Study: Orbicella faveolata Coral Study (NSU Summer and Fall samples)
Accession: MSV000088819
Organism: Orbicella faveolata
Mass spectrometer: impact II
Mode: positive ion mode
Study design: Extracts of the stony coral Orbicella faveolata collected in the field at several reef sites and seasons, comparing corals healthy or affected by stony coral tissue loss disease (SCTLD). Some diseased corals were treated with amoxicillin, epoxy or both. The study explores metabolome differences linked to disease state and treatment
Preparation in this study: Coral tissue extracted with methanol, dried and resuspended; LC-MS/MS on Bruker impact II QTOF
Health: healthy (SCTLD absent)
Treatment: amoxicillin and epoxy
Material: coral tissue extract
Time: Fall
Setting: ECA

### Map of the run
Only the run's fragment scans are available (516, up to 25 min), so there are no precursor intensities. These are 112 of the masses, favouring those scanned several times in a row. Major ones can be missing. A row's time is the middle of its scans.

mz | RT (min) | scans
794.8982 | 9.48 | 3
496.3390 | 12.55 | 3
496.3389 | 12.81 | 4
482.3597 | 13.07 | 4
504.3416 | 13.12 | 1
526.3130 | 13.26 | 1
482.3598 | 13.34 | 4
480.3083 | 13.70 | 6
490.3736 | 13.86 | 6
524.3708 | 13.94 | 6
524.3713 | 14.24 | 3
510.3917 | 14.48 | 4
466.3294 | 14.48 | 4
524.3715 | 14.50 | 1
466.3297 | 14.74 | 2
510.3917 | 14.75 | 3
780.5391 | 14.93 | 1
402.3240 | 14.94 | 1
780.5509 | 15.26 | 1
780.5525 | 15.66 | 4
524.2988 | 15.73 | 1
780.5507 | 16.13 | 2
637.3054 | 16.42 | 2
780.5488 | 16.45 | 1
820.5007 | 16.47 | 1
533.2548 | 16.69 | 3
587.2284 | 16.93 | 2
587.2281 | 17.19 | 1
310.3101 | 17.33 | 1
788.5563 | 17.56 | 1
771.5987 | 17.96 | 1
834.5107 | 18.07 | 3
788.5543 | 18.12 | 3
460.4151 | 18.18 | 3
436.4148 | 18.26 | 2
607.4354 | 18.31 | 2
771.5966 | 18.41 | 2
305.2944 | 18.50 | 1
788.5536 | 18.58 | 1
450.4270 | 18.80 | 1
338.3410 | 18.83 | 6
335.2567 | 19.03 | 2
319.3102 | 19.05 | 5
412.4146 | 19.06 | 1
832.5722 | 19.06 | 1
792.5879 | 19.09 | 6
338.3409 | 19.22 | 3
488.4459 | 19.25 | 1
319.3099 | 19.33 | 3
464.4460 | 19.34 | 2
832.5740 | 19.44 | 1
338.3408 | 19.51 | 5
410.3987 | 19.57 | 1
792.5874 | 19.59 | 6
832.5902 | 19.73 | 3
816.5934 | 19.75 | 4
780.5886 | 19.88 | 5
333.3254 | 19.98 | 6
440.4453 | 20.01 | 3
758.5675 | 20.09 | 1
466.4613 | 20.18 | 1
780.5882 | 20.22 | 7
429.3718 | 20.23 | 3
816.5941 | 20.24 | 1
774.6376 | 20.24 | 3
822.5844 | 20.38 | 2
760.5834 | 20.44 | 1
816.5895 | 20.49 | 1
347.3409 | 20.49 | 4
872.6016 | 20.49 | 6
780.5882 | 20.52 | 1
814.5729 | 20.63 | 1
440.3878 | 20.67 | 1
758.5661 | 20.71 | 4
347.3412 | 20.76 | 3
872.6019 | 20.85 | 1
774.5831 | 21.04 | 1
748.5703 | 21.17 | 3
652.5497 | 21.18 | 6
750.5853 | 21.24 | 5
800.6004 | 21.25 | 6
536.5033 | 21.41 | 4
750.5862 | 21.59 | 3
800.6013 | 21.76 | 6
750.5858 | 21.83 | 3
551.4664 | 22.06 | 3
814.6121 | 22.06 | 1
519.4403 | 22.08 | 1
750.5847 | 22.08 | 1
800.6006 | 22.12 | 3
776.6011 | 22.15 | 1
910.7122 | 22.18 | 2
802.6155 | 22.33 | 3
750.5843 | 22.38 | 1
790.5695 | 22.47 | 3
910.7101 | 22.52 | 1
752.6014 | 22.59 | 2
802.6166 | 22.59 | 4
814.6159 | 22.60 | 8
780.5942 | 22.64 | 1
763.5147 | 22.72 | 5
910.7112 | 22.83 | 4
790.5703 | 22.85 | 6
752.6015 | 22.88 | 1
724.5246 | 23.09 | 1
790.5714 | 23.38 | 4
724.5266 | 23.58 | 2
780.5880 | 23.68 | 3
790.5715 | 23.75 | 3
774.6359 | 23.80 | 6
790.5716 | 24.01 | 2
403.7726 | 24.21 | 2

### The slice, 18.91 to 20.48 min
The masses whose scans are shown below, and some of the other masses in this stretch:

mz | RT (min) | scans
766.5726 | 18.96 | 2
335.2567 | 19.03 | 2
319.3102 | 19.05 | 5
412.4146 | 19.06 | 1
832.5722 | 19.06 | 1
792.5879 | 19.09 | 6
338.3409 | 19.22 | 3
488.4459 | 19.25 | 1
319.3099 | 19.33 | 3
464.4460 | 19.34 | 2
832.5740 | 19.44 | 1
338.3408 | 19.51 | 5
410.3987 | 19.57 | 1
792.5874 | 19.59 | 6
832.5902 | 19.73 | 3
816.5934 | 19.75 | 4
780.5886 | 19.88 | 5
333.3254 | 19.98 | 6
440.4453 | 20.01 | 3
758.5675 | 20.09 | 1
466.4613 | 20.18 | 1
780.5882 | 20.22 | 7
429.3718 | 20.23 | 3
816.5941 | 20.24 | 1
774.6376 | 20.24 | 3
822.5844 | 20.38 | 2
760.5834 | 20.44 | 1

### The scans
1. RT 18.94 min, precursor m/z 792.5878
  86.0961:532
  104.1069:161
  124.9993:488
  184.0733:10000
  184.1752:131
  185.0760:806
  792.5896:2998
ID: Lipid: PC O-38:6 (C46H82NO7P, [M+H]+).
Peak assignments: 86.0961 C5H12N+; 124.9993 C2H6O4P+; 792.5896 precursor

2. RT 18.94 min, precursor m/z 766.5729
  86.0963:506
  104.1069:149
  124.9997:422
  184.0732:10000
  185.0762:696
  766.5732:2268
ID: Level 3: PC O-36:5 | C44H80NO7P | [M+H]+. Only the total of carbons and double bonds is known.
Peak assignments: 86.0963 C5H12N+; 124.9997 C2H6O4P+; 766.5732 precursor

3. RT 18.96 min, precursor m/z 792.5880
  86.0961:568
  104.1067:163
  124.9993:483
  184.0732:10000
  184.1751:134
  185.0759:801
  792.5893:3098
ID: [M+H]+ of PC O-38:6, C46H82NO7P (rule-based lipid annotation).
Peak assignments: 86.0961 C5H12N+; 124.9993 C2H6O4P+; 792.5893 precursor

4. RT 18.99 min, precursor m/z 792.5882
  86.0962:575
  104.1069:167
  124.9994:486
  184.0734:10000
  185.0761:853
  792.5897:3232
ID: Level 3: PC O-38:6 | C46H82NO7P | [M+H]+. Sum composition; the individual chains are not resolved.
Peak assignments: 86.0962 C5H12N+; 124.9994 C2H6O4P+; 792.5897 precursor

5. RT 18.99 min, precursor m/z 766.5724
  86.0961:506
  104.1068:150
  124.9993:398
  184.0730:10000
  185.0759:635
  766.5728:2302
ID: Lipid: PC O-36:5 (C44H80NO7P, [M+H]+). Only the total of carbons and double bonds is known.
Peak assignments: 86.0961 C5H12N+; 766.5728 precursor

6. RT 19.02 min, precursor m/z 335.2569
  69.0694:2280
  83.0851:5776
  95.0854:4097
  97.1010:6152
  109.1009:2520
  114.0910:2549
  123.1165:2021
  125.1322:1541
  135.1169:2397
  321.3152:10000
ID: Composition C21H35O3+; not identified further. A better scan would help confirm this.
Peak assignments: 69.0694 C5H9+; 83.0851 C6H11+; 95.0854 C7H11+; 97.1010 C7H13+; 109.1009 C8H13+; 123.1165 C9H15+; 125.1322 C9H17+; 135.1169 C10H15+
Chance of each structure for C21H34O3 [M+H]+: 3-[(Z)-hexadec-7-enyl]-4-methylfuran-2,5-dione, CCCCCCCCC=CCCCCCCC1=C(C)C(=O)OC1=O: 0.06; CCCC(C)CC(C)CC(C)C=C(C)c1oc(=O)c(C)c(O)c1C: 0.05; something else: 0.89

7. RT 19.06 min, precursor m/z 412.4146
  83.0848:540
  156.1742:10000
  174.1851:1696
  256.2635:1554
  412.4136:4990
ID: Composition C26H54NO2+; not identified further.
Peak assignments: 83.0848 C6H11+; 156.1742 C10H22N+; 174.1851 C10H24NO+; 256.2635 C16H34NO+; 412.4136 precursor

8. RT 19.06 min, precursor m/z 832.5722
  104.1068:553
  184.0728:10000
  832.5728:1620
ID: Tentative composition C44H83NO11P+. A better scan would help confirm this.
Peak assignments: 104.1068 C5H14NO+; 832.5728 precursor
Chance of each structure for C44H82NO11P [M+H]+: p-isopgf2-pc, CCCCCCCCCCCCCCCC(=O)OCC(COP(=O)([O-])OCC[N+](C)(C)C)OC(=O)CCCC=CCC1C(O)CC(O)C1C=CC(O)CCCCC: 0.23; CCC=CCC(O)C=CC1OC(O)CC(O)C1CC=CCCCC(=O)OC(COCCCCCCCCCCCCCCCC)COP(=O)([O-])OCC[N+](C)(C)C: 0.03; something else: 0.74

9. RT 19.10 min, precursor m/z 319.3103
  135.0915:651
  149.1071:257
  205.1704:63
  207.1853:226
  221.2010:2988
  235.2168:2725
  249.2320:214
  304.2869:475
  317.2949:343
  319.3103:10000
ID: Tentative composition C21H39N2+.
Peak assignments: 135.0915 C8H11N2+; 149.1071 C9H13N2+; 207.1853 C13H23N2+; 221.2010 C14H25N2+; 235.2168 C15H27N2+; 249.2320 C16H29N2+; 304.2869 C20H36N2+•; 319.3103 precursor

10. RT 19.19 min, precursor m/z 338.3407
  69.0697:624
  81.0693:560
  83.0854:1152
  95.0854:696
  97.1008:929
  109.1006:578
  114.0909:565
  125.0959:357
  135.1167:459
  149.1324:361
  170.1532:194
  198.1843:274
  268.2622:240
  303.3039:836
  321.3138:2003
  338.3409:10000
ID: C22H44NO+; most likely C22H43NO as [M+H]+. No structure assigned. Likely class: Fatty Acyls.
Peak assignments: 69.0697 C5H9+; 81.0693 C6H9+; 83.0854 C6H11+; 95.0854 C7H11+; 97.1008 C7H13+; 109.1006 C8H13+; 114.0909 C6H12NO+; 125.0959 C8H13O+; 135.1167 C10H15+; 149.1324 C11H17+; 170.1532 C10H20NO+; 198.1843 C12H24NO+; 268.2622 C17H34NO+; 303.3039 C22H39+; 321.3138 C22H41O+; 338.3409 precursor

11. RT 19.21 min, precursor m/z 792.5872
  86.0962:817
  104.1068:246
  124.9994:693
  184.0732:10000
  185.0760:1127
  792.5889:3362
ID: [M+H]+ of PC O-38:6, C46H82NO7P (rule-based lipid annotation).
Peak assignments: 86.0962 C5H12N+; 124.9994 C2H6O4P+; 792.5889 precursor

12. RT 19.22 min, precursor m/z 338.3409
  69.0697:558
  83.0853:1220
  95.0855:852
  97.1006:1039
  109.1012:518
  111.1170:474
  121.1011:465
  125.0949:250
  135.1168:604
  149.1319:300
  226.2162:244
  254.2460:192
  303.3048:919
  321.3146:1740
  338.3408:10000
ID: C22H44NO+; most likely C22H43NO as [M+H]+. No structure assigned. Likely class: Fatty Acyls.
Peak assignments: 69.0697 C5H9+; 83.0853 C6H11+; 95.0855 C7H11+; 97.1006 C7H13+; 109.1012 C8H13+; 111.1170 C8H15+; 121.1011 C9H13+; 125.0949 C8H13O+; 135.1168 C10H15+; 149.1319 C11H17+; 226.2162 C14H28NO+; 254.2460 C16H32NO+; 303.3048 C22H39+; 321.3146 C22H41O+; 338.3408 precursor

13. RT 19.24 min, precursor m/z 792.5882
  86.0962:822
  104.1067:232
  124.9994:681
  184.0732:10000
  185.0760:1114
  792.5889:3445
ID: [M+H]+ of PC O-38:6, C46H82NO7P (rule-based lipid annotation).
Peak assignments: 86.0962 C5H12N+; 124.9994 C2H6O4P+; 792.5889 precursor

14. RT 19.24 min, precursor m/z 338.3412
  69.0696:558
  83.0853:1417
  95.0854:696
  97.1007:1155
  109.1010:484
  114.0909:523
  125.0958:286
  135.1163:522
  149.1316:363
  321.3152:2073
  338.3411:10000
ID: [M+H]+ of C22H43NO. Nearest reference: FA 22:1 amide; the fit is partial. Belongs to fatty acid amide.
Peak assignments: 69.0696 C5H9+; 83.0853 C6H11+; 95.0854 C7H11+; 97.1007 C7H13+; 109.1010 C8H13+; 114.0909 C6H12NO+; 135.1163 C10H15+; 149.1316 C11H17+; 321.3152 C22H41O+; 338.3411 precursor

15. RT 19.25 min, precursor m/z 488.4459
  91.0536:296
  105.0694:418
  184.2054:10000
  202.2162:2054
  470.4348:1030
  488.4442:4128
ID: Tentative composition C32H58NO2+.
Peak assignments: 105.0694 C8H9+; 184.2054 C12H26N+; 202.2162 C12H28NO+; 470.4348 C32H56NO+; 488.4442 precursor

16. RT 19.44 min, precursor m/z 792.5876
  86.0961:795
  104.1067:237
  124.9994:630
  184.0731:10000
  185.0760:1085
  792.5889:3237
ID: [M+H]+ of PC O-38:6, C46H82NO7P (rule-based lipid annotation).
Peak assignments: 86.0961 C5H12N+; 124.9994 C2H6O4P+; 792.5889 precursor

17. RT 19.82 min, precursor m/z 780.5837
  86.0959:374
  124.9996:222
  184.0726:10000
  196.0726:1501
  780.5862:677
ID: C45H83NO7P+; most likely C45H82NO7P as [M+H]+. No structure assigned. Likely class: Glycerophospholipids.
Peak assignments: 196.0726 C6H15NO4P+; 780.5862 precursor

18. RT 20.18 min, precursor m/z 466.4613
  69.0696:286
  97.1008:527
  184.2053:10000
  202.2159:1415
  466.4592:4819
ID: Composition C30H60NO2+; not identified further. Likely class: Fatty Acyls.
Peak assignments: 97.1008 C7H13+; 184.2053 C12H26N+; 202.2159 C12H28NO+; 466.4592 precursor

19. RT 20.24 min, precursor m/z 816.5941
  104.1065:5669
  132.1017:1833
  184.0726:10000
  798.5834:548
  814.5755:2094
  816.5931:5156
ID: Level 3: PC O-40:8 | C48H82NO7P | [M+H]+.
Peak assignments: 104.1065 C5H14NO+; 132.1017 C6H14NO2+; 798.5834 C48H81NO6P+; 816.5931 precursor

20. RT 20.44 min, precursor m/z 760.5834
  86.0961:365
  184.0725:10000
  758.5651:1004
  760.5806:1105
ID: C42H83NO8P+; most likely C42H82NO8P as [M+H]+. No structure assigned. Likely class: Glycerophospholipids.

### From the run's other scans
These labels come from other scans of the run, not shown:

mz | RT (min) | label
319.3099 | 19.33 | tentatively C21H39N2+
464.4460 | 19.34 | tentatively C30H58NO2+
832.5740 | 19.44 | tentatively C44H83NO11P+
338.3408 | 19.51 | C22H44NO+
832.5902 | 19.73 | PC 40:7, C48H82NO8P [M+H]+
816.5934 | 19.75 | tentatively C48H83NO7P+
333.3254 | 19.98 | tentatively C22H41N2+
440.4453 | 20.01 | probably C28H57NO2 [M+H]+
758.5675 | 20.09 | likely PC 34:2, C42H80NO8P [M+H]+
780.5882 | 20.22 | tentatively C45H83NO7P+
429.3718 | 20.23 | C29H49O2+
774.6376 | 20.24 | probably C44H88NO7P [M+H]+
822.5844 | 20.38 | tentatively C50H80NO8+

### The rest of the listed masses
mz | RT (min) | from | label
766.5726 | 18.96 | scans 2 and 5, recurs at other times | PC O-36:5, C44H80NO7P [M+H]+ (perhaps background, or a peak's tail)
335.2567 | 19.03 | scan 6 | probably C21H35O3+
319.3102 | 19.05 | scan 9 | tentatively C21H39N2+
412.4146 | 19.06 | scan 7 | C26H54NO2+
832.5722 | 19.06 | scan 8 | tentatively C44H83NO11P+
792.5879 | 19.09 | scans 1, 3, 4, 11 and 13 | PC O-38:6, C46H82NO7P [M+H]+
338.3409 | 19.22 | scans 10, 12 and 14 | tentatively FA 22:1 amide or an isomer, C22H43NO [M+H]+, usually a lab contaminant
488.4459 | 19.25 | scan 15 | tentatively C32H58NO2+
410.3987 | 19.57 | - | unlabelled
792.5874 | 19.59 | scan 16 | PC O-38:6, C46H82NO7P [M+H]+
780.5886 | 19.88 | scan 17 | probably C45H82NO7P [M+H]+
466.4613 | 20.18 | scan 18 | C30H60NO2+
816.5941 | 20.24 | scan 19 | PC O-40:8, C48H82NO7P [M+H]+
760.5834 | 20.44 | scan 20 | probably C42H82NO8P [M+H]+